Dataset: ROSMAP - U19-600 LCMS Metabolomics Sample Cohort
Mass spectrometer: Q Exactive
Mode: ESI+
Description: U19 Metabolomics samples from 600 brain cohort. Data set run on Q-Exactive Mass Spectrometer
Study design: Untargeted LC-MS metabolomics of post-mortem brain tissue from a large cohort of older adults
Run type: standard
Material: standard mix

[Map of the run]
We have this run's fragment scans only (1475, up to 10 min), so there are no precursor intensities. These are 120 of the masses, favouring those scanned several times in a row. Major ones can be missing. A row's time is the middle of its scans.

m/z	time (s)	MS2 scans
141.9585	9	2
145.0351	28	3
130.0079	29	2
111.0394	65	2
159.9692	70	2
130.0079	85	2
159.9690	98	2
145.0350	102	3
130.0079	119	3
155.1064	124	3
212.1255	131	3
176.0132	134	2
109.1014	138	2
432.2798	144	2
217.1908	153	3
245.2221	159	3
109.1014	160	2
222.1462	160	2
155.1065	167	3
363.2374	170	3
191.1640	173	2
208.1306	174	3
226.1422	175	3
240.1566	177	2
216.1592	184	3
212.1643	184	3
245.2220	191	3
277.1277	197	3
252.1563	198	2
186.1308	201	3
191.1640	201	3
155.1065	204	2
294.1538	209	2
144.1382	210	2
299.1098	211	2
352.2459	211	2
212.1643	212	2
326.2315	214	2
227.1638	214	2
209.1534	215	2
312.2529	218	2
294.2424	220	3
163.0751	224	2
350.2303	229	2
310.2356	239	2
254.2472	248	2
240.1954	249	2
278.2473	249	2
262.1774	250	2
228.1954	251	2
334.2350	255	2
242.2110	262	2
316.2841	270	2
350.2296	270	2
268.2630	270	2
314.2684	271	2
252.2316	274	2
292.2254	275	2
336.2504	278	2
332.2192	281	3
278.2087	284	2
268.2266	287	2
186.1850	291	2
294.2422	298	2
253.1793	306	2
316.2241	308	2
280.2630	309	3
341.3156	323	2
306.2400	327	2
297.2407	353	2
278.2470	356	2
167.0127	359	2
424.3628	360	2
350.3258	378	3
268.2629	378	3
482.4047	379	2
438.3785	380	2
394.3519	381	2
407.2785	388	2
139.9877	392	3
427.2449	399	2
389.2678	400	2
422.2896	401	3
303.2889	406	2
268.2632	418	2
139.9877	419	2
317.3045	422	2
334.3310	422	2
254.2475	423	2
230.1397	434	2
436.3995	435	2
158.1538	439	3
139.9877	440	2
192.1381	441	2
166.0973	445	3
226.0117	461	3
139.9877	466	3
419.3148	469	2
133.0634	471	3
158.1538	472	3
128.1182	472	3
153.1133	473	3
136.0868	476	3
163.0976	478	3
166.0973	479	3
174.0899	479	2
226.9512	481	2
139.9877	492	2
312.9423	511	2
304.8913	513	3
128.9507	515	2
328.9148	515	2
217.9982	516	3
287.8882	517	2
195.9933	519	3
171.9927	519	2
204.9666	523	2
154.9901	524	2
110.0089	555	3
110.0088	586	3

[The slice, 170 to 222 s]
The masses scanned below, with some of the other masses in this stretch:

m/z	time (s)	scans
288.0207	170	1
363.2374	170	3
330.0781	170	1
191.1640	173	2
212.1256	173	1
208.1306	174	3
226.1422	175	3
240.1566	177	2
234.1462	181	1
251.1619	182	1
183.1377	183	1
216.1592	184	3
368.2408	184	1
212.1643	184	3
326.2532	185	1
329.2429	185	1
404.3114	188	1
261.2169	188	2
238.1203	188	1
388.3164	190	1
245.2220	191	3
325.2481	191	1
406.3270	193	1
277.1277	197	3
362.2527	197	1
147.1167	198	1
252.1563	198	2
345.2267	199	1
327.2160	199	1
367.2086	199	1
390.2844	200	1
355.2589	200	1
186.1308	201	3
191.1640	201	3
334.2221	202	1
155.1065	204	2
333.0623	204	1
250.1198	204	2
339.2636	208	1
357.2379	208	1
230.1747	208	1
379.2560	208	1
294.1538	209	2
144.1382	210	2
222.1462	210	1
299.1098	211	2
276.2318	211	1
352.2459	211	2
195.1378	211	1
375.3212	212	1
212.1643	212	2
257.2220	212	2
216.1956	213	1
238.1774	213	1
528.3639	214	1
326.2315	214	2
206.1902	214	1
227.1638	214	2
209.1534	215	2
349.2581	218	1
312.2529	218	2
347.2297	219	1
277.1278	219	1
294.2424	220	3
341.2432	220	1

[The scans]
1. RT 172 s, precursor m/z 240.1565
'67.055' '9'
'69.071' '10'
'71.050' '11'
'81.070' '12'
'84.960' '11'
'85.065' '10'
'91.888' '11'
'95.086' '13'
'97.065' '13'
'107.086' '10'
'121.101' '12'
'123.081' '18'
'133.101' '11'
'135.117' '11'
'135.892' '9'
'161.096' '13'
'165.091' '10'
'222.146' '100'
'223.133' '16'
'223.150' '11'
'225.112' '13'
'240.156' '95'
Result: Candidate ion formulas, none certain: C11H23NNaO3+, score 0.46. Mass differences fit H2O to 222.146. Fragments with one fitting formula: 85.065 C5H9O+, 69.071 C5H9+.

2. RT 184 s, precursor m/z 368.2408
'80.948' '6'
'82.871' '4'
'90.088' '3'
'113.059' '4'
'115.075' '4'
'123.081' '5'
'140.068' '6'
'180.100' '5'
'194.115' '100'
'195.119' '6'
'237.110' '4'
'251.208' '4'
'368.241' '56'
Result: Ion formula probably C18H35NNaO5+. This ion alone may not settle the call. Confidence 0.67.
Fragment ions: 123.081 C8H11O+; 140.068 C5H11NNaO2+; 180.100 C8H15NNaO2+; 194.115 C9H17NNaO2+; 237.110 C11H18NaO4+; 368.241 C18H35NNaO5+ (precursor)

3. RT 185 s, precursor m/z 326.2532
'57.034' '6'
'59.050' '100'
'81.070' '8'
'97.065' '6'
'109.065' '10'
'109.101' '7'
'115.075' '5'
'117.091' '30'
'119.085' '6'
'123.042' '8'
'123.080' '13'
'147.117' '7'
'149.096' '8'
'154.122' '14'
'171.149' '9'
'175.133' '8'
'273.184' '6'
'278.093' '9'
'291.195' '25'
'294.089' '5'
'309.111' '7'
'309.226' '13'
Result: [M+NH4]+ of C15H32O6; a weak lead is PPG (5), CC(O)COC(C)COC(C)COC(C)COC(C)CO or something close to it. Confidence 0.53. Likely class: Organooxygen compounds.
Fragment ions: 57.034 C3H5O+; 59.050 C3H7O+; 81.070 C6H9+; 97.065 C6H9O+; 109.065 C7H9O+; 109.101 C8H13+; 115.075 C6H11O2+; 117.091 C6H13O2+; 119.085 C9H11+; 123.080 C8H11O+; 147.117 C11H15+; 149.096 C10H13O+; 154.122 C9H16NO+; 175.133 C9H19O3+
Chance of each structure for C15H32O6 [M+NH4]+: PPG (5), CC(O)COC(C)COC(C)COC(C)COC(C)CO 16%; OCCCOCCCOCCCOCCCOCCCO 12%; something else 72%

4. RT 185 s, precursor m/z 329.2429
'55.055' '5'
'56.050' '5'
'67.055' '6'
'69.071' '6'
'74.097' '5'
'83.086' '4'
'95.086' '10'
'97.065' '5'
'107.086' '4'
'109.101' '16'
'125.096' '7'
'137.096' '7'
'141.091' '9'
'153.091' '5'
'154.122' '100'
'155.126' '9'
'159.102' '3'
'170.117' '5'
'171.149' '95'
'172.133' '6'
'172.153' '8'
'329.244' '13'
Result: Ion formula probably C17H33N2O4+. Confidence 0.71.
Fragment ions: 55.055 C4H7+; 56.050 C3H6N+; 67.055 C5H7+; 69.071 C5H9+; 74.097 C4H12N+; 95.086 C7H11+; 97.065 C6H9O+; 109.101 C8H13+; 125.096 C8H13O+; 137.096 C9H13O+; 141.091 C8H13O2+; 153.091 C9H13O2+; 154.122 C9H16NO+; 170.117 C9H16NO2+; 171.149 C9H19N2O+; 172.133 C9H18NO2+; 329.244 C17H33N2O4+ (precursor)

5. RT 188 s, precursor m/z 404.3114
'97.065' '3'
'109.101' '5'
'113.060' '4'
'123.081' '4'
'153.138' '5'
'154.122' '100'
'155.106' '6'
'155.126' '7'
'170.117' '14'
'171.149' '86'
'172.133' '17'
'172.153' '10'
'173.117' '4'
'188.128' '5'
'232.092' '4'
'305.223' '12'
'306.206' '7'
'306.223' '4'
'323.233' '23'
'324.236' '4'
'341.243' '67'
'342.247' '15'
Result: Ion formula probably C20H42N3O5+. Confidence 0.57.
Fragment ions: 109.101 C8H13+; 123.081 C8H11O+; 153.138 C9H17N2+; 154.122 C9H16NO+; 155.106 C9H15O2+; 170.117 C9H16NO2+; 171.149 C9H19N2O+; 172.133 C9H18NO2+; 188.128 C9H18NO3+; 305.223 C18H29N2O2+; 323.233 C18H31N2O3+; 341.243 C18H33N2O4+

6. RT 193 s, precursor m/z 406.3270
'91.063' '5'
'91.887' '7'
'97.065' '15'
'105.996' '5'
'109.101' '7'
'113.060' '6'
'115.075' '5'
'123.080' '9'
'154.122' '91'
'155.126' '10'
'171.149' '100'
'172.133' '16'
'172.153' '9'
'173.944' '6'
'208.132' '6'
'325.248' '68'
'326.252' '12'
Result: Candidate ion formulas, none certain: C20H44N3O5+, score 0.78. Under C20H44N3O5+: assigned ions: 325.248 C18H33N2O3+, 172.133 C9H18NO2+, 171.149 C9H19N2O+, 154.122 C9H16NO+, 123.080 C8H11O+, 115.075 C6H11O2+, 113.060 C6H9O2+, 109.101 C8H13+, 97.065 C6H9O+.

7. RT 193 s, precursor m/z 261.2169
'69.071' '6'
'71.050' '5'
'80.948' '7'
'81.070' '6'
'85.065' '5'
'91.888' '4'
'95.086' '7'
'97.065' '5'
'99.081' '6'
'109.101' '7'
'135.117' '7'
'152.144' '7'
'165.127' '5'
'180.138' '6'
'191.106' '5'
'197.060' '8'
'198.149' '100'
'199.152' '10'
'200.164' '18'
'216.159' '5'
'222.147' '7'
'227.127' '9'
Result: Composition C13H29N2O3+; not identified further. This ion alone may not settle the call. Confidence 0.91.
Fragment ions: 69.071 C5H9+; 71.050 C4H7O+; 81.070 C6H9+; 85.065 C5H9O+; 95.086 C7H11+; 97.065 C6H9O+; 99.081 C6H11O+; 109.101 C8H13+; 135.117 C10H15+; 152.144 C10H18N+; 165.127 C11H17O+; 180.138 C11H18NO+; 198.149 C11H20NO2+; 200.164 C11H22NO2+

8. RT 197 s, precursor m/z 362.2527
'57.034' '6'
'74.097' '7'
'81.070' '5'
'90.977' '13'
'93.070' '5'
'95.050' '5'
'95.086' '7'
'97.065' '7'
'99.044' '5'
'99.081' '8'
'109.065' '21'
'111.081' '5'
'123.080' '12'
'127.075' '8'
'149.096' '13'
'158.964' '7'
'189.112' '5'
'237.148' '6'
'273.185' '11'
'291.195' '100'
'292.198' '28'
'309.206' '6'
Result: Ion C18H36NO6+, likely [M+NH4]+ of C18H32O6; structure open. Confidence 0.95.
Fragment ions: 57.034 C3H5O+; 81.070 C6H9+; 93.070 C7H9+; 95.050 C6H7O+; 95.086 C7H11+; 97.065 C6H9O+; 99.044 C5H7O2+; 99.081 C6H11O+; 109.065 C7H9O+; 111.081 C7H11O+; 123.080 C8H11O+; 127.075 C7H11O2+; 149.096 C10H13O+; 189.112 C9H17O4+; 273.185 C18H25O2+; 291.195 C18H27O3+; 309.206 C18H29O4+

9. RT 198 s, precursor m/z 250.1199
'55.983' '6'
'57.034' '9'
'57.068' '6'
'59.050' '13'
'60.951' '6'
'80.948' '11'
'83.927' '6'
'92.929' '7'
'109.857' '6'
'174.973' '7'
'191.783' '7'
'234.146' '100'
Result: Composition C12H21KNO2+; not identified further. This ion alone may not settle the call. Some main peaks are unassigned, so the spectrum may be mixed.

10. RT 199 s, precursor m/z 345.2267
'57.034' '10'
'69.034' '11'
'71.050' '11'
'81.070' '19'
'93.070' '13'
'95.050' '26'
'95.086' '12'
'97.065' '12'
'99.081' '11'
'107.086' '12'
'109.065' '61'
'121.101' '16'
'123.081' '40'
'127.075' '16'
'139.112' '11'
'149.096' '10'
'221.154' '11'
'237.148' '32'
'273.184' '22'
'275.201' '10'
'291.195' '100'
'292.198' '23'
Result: Comes out with scan 8, and together they fit one molecule, C18H32O6, as [M+NH4]+ there and [M+H]+ here. So this ion is probably C18H33O6+.
Fragment ions: 57.034 C3H5O+; 69.034 C4H5O+; 71.050 C4H7O+; 81.070 C6H9+; 93.070 C7H9+; 95.050 C6H7O+; 95.086 C7H11+; 97.065 C6H9O+; 99.081 C6H11O+; 107.086 C8H11+; 109.065 C7H9O+; 121.101 C9H13+; 123.081 C8H11O+; 127.075 C7H11O2+; 139.112 C9H15O+; 149.096 C10H13O+; 273.184 C18H25O2+; 291.195 C18H27O3+
Chance of each structure for C18H32O6 [M+H]+: delta14-9-PhytoF, CCC(O)C=CC(O)C1CC(O)C(CCCCCCCC(=O)O)O1 8%; FA 18:2+4O, CCC(O)C1CC(O)C(C=CC(O)CCCCCCCC(=O)O)O1 5%; delta14-10-PhytoF, CCC(O)C=CC1OC(C(O)CCCCCCCC(=O)O)CC1O 4%; something else 83%

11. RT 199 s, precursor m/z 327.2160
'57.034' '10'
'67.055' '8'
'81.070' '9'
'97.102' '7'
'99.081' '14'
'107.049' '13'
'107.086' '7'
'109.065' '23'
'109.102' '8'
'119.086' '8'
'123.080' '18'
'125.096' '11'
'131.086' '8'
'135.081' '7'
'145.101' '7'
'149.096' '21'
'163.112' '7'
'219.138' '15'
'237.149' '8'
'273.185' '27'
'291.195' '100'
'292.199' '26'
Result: Comes out with scan 8, and together they fit one molecule, C18H32O6, as [M+NH4]+ there and [M+H-H2O]+ here. The ion is then C18H31O5+.
Fragment ions: 57.034 C3H5O+; 67.055 C5H7+; 81.070 C6H9+; 97.102 C7H13+; 99.081 C6H11O+; 107.049 C7H7O+; 107.086 C8H11+; 109.065 C7H9O+; 109.102 C8H13+; 119.086 C9H11+; 123.080 C8H11O+; 125.096 C8H13O+; 131.086 C10H11+; 135.081 C9H11O+; 145.101 C11H13+; 149.096 C10H13O+; 163.112 C11H15O+; 237.149 C14H21O3+; 273.185 C18H25O2+; 291.195 C18H27O3+

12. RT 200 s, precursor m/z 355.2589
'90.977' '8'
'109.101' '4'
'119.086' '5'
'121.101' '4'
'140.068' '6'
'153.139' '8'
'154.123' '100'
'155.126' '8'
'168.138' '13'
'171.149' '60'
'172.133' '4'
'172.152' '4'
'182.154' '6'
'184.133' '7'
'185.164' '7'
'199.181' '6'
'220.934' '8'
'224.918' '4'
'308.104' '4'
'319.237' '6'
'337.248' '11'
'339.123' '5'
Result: Ion C19H35N2O4+, likely [M+H]+ of C19H34N2O4; structure open. Confidence 0.83.
Fragment ions: 109.101 C8H13+; 119.086 C9H11+; 153.139 C9H17N2+; 154.123 C9H16NO+; 168.138 C10H18NO+; 171.149 C9H19N2O+; 172.133 C9H18NO2+; 182.154 C11H20NO+; 184.133 C10H18NO2+; 185.164 C10H21N2O+; 199.181 C11H23N2O+; 319.237 C19H31N2O2+; 337.248 C19H33N2O3+

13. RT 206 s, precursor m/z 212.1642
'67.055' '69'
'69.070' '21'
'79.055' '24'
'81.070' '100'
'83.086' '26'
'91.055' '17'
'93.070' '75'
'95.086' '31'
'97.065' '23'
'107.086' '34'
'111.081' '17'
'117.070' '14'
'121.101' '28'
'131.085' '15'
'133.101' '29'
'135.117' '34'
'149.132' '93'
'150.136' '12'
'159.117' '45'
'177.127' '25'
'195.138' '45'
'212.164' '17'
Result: Composition C12H22NO2+; not identified further. Confidence 1.00.
Fragment ions: 67.055 C5H7+; 69.070 C5H9+; 79.055 C6H7+; 81.070 C6H9+; 83.086 C6H11+; 91.055 C7H7+; 93.070 C7H9+; 95.086 C7H11+; 97.065 C6H9O+; 107.086 C8H11+; 111.081 C7H11O+; 117.070 C9H9+; 121.101 C9H13+; 131.085 C10H11+; 133.101 C10H13+; 135.117 C10H15+; 149.132 C11H17+; 159.117 C12H15+; 177.127 C12H17O+; 195.138 C12H19O2+; 212.164 C12H22NO2+ (precursor)

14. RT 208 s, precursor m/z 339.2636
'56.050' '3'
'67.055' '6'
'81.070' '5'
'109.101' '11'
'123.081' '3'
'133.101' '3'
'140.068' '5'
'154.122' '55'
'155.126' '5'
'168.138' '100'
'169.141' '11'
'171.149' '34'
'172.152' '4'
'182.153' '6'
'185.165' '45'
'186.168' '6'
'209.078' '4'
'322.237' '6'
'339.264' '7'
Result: Composition C19H35N2O3+; not identified further. Confidence 0.94.
Fragment ions: 67.055 C5H7+; 81.070 C6H9+; 109.101 C8H13+; 154.122 C9H16NO+; 168.138 C10H18NO+; 171.149 C9H19N2O+; 182.153 C11H20NO+; 185.165 C10H21N2O+; 339.264 C19H35N2O3+ (precursor)

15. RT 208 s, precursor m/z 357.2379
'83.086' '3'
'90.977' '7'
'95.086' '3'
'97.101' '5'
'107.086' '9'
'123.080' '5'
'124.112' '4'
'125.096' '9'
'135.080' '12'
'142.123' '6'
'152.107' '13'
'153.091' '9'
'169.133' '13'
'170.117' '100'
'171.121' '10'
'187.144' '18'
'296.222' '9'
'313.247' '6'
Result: Ion C18H33N2O5+, likely [M+H]+ of C18H32N2O5; structure open. Confidence 0.91.
Fragment ions: 97.101 C7H13+; 107.086 C8H11+; 123.080 C8H11O+; 124.112 C8H14N+; 125.096 C8H13O+; 135.080 C9H11O+; 142.123 C8H16NO+; 152.107 C9H14NO+; 153.091 C9H13O2+; 169.133 C9H17N2O+; 170.117 C9H16NO2+; 187.144 C9H19N2O2+; 296.222 C17H30NO3+
Chance of each structure for C18H32N2O5 [M+H]+: NC(=O)CCCCCCCC(=O)NC(=O)CCCCCCCC(=O)O (in silico) 19%; something else 81%

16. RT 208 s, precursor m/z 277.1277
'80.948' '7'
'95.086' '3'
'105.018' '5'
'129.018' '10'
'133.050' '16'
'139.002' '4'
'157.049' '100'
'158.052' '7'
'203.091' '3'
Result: Triethyl citrate, CCOC(=O)CC(O)(CC(=O)OCC)C(=O)OCC; C12H20O7, [M+H]+. No standard was run. Confidence 0.92. Likely class: Carboxylic acids and derivatives.
Fragment ions: 105.018 C3H5O4+; 129.018 C5H5O4+; 133.050 C5H9O4+; 157.049 C7H9O4+
Chance of each structure for C12H20O7 [M+H]+: Triethyl citrate, CCOC(=O)CC(O)(CC(=O)OCC)C(=O)OCC 92%; something else 8%

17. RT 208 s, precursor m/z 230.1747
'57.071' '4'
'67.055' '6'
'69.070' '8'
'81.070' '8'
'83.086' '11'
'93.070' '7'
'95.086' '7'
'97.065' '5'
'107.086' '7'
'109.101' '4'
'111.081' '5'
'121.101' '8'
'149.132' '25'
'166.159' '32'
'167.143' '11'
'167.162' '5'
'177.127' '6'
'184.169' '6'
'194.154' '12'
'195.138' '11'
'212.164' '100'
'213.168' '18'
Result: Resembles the [M+H]+ spectrum of Dodecanedioic acid (O=C(O)CCCCCCCCCCC(=O)O, m/z 231.1591); the precursor differs by +HN -O. Ion C12H24NO3+, neutral C12H23NO3. The scaffold is a hypothesis.
Fragment ions: 57.071 C4H9+; 67.055 C5H7+; 69.070 C5H9+; 81.070 C6H9+; 83.086 C6H11+; 93.070 C7H9+; 95.086 C7H11+; 97.065 C6H9O+; 107.086 C8H11+; 109.101 C8H13+; 111.081 C7H11O+; 121.101 C9H13+; 149.132 C11H17+; 166.159 C11H20N+; 167.143 C11H19O+; 177.127 C12H17O+; 184.169 C11H22NO+; 194.154 C12H20NO+; 195.138 C12H19O2+; 212.164 C12H22NO2+

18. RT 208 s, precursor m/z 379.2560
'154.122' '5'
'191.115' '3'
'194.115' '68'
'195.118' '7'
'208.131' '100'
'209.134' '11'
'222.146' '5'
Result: Ion formula probably C19H36N2NaO4+. Confidence 0.53.
Fragment ions: 154.122 C9H16NO+; 194.115 C9H17NNaO2+; 208.131 C10H19NNaO2+; 222.146 C11H21NNaO2+

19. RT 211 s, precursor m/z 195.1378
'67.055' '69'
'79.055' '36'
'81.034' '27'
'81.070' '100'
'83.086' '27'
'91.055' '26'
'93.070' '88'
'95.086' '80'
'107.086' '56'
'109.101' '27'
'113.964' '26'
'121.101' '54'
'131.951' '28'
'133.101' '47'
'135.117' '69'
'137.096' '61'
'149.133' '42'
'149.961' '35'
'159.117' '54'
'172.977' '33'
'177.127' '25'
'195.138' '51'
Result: Composition C12H19O2+; not identified further. Confidence 1.00.
Fragment ions: 67.055 C5H7+; 79.055 C6H7+; 81.034 C5H5O+; 81.070 C6H9+; 83.086 C6H11+; 91.055 C7H7+; 93.070 C7H9+; 95.086 C7H11+; 107.086 C8H11+; 109.101 C8H13+; 121.101 C9H13+; 133.101 C10H13+; 135.117 C10H15+; 137.096 C9H13O+; 149.133 C11H17+; 159.117 C12H15+; 177.127 C12H17O+; 195.138 C12H19O2+ (precursor)

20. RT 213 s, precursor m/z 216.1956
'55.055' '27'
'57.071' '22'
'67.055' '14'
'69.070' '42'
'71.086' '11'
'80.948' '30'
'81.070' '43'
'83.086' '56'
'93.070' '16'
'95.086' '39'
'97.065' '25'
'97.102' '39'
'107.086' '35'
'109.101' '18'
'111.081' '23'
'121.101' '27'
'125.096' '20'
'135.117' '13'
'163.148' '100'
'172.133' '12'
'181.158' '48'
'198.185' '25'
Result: Composition C12H26NO2+; not identified further. Confidence 1.00. Likely class: Fatty Acyls.
Fragment ions: 55.055 C4H7+; 57.071 C4H9+; 67.055 C5H7+; 69.070 C5H9+; 71.086 C5H11+; 81.070 C6H9+; 83.086 C6H11+; 93.070 C7H9+; 95.086 C7H11+; 97.065 C6H9O+; 97.102 C7H13+; 107.086 C8H11+; 109.101 C8H13+; 111.081 C7H11O+; 121.101 C9H13+; 135.117 C10H15+; 163.148 C12H19+; 172.133 C9H18NO2+; 181.158 C12H21O+; 198.185 C12H24NO+

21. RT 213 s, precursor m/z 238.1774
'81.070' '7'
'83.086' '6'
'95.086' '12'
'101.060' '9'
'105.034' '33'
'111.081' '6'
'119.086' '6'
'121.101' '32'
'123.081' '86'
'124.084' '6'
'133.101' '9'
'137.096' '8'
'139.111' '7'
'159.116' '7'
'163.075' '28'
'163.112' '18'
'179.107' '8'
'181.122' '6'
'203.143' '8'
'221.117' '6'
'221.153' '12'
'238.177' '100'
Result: Composition C12H25NNaO2+; not identified further. This ion alone may not settle the call. Confidence 0.98.
Fragment ions: 81.070 C6H9+; 83.086 C6H11+; 95.086 C7H11+; 101.060 C5H9O2+; 111.081 C7H11O+; 119.086 C9H11+; 121.101 C9H13+; 123.081 C8H11O+; 133.101 C10H13+; 137.096 C9H13O+; 139.111 C9H15O+; 238.177 C12H25NNaO2+ (precursor)

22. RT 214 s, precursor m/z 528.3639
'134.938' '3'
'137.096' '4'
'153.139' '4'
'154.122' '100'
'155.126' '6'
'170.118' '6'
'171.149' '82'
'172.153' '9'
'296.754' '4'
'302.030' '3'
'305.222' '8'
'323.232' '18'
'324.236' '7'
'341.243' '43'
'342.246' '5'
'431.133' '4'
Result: Candidate ion formulas, none certain: C27H50N3O7+, score 0.16. Fragments with one fitting formula: 170.118 C9H16NO2+, 154.122 C9H16NO+.

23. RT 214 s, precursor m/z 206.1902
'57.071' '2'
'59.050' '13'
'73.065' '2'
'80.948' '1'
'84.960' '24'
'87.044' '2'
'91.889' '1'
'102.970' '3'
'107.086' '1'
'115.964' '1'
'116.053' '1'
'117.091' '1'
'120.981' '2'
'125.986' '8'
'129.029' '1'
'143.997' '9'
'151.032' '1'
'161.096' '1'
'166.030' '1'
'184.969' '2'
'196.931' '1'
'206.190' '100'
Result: Unknown.

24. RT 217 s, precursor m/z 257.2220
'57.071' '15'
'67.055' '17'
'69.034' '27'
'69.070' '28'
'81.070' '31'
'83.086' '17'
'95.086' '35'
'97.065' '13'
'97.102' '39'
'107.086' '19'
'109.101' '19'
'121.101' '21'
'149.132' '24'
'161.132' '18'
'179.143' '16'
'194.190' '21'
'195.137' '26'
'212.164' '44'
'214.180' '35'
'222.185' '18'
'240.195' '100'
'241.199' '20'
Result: Ion formula probably C14H29N2O2+. This ion alone may not settle the call. Confidence 0.83.
Fragment ions: 57.071 C4H9+; 67.055 C5H7+; 69.034 C4H5O+; 69.070 C5H9+; 81.070 C6H9+; 83.086 C6H11+; 95.086 C7H11+; 97.065 C6H9O+; 97.102 C7H13+; 107.086 C8H11+; 109.101 C8H13+; 121.101 C9H13+; 149.132 C11H17+; 161.132 C12H17+; 179.143 C12H19O+; 194.190 C13H24N+; 212.164 C12H22NO2+; 214.180 C12H24NO2+; 222.185 C14H24NO+; 240.195 C14H26NO2+

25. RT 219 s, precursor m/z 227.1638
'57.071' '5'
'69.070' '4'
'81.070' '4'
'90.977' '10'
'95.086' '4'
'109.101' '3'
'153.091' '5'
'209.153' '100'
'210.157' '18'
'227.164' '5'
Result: Ion C13H23O3+, likely [M+H]+ of C13H22O3; structure open. Confidence 0.97.
Fragment ions: 57.071 C4H9+; 69.070 C5H9+; 95.086 C7H11+; 153.091 C9H13O2+; 209.153 C13H21O2+; 227.164 C13H23O3+ (precursor)

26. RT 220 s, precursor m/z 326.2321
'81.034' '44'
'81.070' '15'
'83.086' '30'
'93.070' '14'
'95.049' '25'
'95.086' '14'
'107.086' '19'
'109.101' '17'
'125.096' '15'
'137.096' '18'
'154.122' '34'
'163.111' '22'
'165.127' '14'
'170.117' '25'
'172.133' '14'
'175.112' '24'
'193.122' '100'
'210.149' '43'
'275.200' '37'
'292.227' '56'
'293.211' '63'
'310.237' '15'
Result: Composition C18H32NO4+; not identified further. Confidence 0.94.
Fragment ions: 81.034 C5H5O+; 81.070 C6H9+; 83.086 C6H11+; 93.070 C7H9+; 95.049 C6H7O+; 95.086 C7H11+; 107.086 C8H11+; 109.101 C8H13+; 125.096 C8H13O+; 137.096 C9H13O+; 154.122 C9H16NO+; 163.111 C11H15O+; 165.127 C11H17O+; 170.117 C9H16NO2+; 172.133 C9H18NO2+; 175.112 C12H15O+; 193.122 C12H17O2+; 210.149 C12H20NO2+

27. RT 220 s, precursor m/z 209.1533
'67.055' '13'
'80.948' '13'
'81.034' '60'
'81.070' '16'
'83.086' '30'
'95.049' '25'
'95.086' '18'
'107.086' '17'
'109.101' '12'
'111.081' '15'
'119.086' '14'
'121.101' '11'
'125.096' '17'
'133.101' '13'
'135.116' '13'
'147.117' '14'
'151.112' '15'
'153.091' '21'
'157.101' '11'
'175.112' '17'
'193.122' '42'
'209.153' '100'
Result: Elutes with scan 25, and together they fit one molecule, C13H22O3, as [M+H]+ there and [M+H-H2O]+ here. The ion is then C13H21O2+.
Fragment ions: 67.055 C5H7+; 81.034 C5H5O+; 81.070 C6H9+; 83.086 C6H11+; 95.049 C6H7O+; 95.086 C7H11+; 107.086 C8H11+; 109.101 C8H13+; 111.081 C7H11O+; 119.086 C9H11+; 121.101 C9H13+; 125.096 C8H13O+; 133.101 C10H13+; 135.116 C10H15+; 147.117 C11H15+; 151.112 C10H15O+; 153.091 C9H13O2+; 157.101 C12H13+; 175.112 C12H15O+; 193.122 C12H17O2+; 209.153 C13H21O2+ (precursor)

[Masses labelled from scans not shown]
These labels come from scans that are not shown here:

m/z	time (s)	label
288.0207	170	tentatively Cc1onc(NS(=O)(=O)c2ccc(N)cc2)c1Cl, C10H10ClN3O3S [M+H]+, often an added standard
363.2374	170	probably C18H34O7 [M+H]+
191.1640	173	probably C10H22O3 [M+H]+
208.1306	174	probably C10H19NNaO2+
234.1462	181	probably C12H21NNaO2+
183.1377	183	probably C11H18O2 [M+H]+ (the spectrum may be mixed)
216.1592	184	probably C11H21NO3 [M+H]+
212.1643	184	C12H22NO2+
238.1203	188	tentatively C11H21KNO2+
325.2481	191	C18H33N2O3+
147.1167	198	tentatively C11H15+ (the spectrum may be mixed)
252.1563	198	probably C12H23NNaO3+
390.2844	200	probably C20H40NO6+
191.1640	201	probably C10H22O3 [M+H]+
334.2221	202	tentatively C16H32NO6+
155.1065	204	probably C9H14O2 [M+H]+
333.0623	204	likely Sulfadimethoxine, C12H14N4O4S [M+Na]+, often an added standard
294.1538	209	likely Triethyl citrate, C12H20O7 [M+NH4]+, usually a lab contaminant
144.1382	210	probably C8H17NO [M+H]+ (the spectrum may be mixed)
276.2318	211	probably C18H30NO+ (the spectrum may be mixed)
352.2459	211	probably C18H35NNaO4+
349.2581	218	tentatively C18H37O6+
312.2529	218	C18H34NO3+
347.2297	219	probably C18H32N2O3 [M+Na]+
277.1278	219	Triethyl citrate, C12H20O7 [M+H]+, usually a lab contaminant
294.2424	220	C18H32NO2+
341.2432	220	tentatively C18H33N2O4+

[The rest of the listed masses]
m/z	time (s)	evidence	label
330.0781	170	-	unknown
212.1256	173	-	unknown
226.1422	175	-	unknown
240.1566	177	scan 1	unknown
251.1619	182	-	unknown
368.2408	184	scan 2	tentatively C18H35NNaO5+
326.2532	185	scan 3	tentatively PPG (5) or an isomer, C15H32O6 [M+NH4]+, usually a lab contaminant
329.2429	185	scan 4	tentatively C17H33N2O4+
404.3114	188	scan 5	tentatively C20H42N3O5+
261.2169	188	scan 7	probably C13H29N2O3+
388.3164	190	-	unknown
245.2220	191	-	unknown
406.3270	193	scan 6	unknown
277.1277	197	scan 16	Triethyl citrate, C12H20O7 [M+H]+, usually a lab contaminant
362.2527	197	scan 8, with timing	probably [M+NH4]+ of the molecule that gives 345.2267 (C18H32O6)
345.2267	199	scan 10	probably C18H32O6 [M+H]+
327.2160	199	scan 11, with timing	probably [M+H-H2O]+ of the molecule that gives 345.2267 (C18H32O6)
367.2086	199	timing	probably [M+Na]+ of the molecule that gives 345.2267 (C18H32O6)
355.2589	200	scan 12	probably C19H34N2O4 [M+H]+
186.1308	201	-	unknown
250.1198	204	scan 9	probably C12H21KNO2+ (the spectrum may be mixed)
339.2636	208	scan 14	C19H35N2O3+
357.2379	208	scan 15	probably C18H32N2O5 [M+H]+
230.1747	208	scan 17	probably C12H23NO3 [M+H]+
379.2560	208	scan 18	tentatively C19H36N2NaO4+
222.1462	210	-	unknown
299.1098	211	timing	probably [M+Na]+ of the molecule that gives 294.1538 (likely Triethyl citrate), usually a lab contaminant
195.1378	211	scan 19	C12H19O2+
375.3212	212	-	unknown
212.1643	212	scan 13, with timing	probably [M+H-H2O]+ of the molecule that gives 230.1747 (C12H23NO3)
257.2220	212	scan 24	tentatively C14H29N2O2+
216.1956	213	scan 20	C12H26NO2+
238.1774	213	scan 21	probably C12H25NNaO2+
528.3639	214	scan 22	unknown
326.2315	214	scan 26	C18H32NO4+
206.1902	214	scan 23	unknown
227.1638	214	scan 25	probably C13H22O3 [M+H]+
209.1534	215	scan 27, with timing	probably [M+H-H2O]+ of the molecule that gives 227.1638 (C13H22O3)

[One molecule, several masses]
- At 199 s, 4 masses probably come from one molecule, C18H32O6: 345.2267 [M+H]+, 367.2086 [M+Na]+, 362.2527 [M+NH4]+ and 327.2160 [M+H-H2O]+.
- At 208 s, 2 masses probably come from one molecule, C12H23NO3: 230.1747 [M+H]+ and 212.1643 [M+H-H2O]+.
- At 209 s, 2 masses probably come from one molecule, likely Triethyl citrate (C12H20O7), usually a lab contaminant: 294.1538 [M+NH4]+ and 299.1098 [M+Na]+.
- At 214 s, 2 masses probably come from one molecule, C13H22O3: 227.1638 [M+H]+ and 209.1534 [M+H-H2O]+.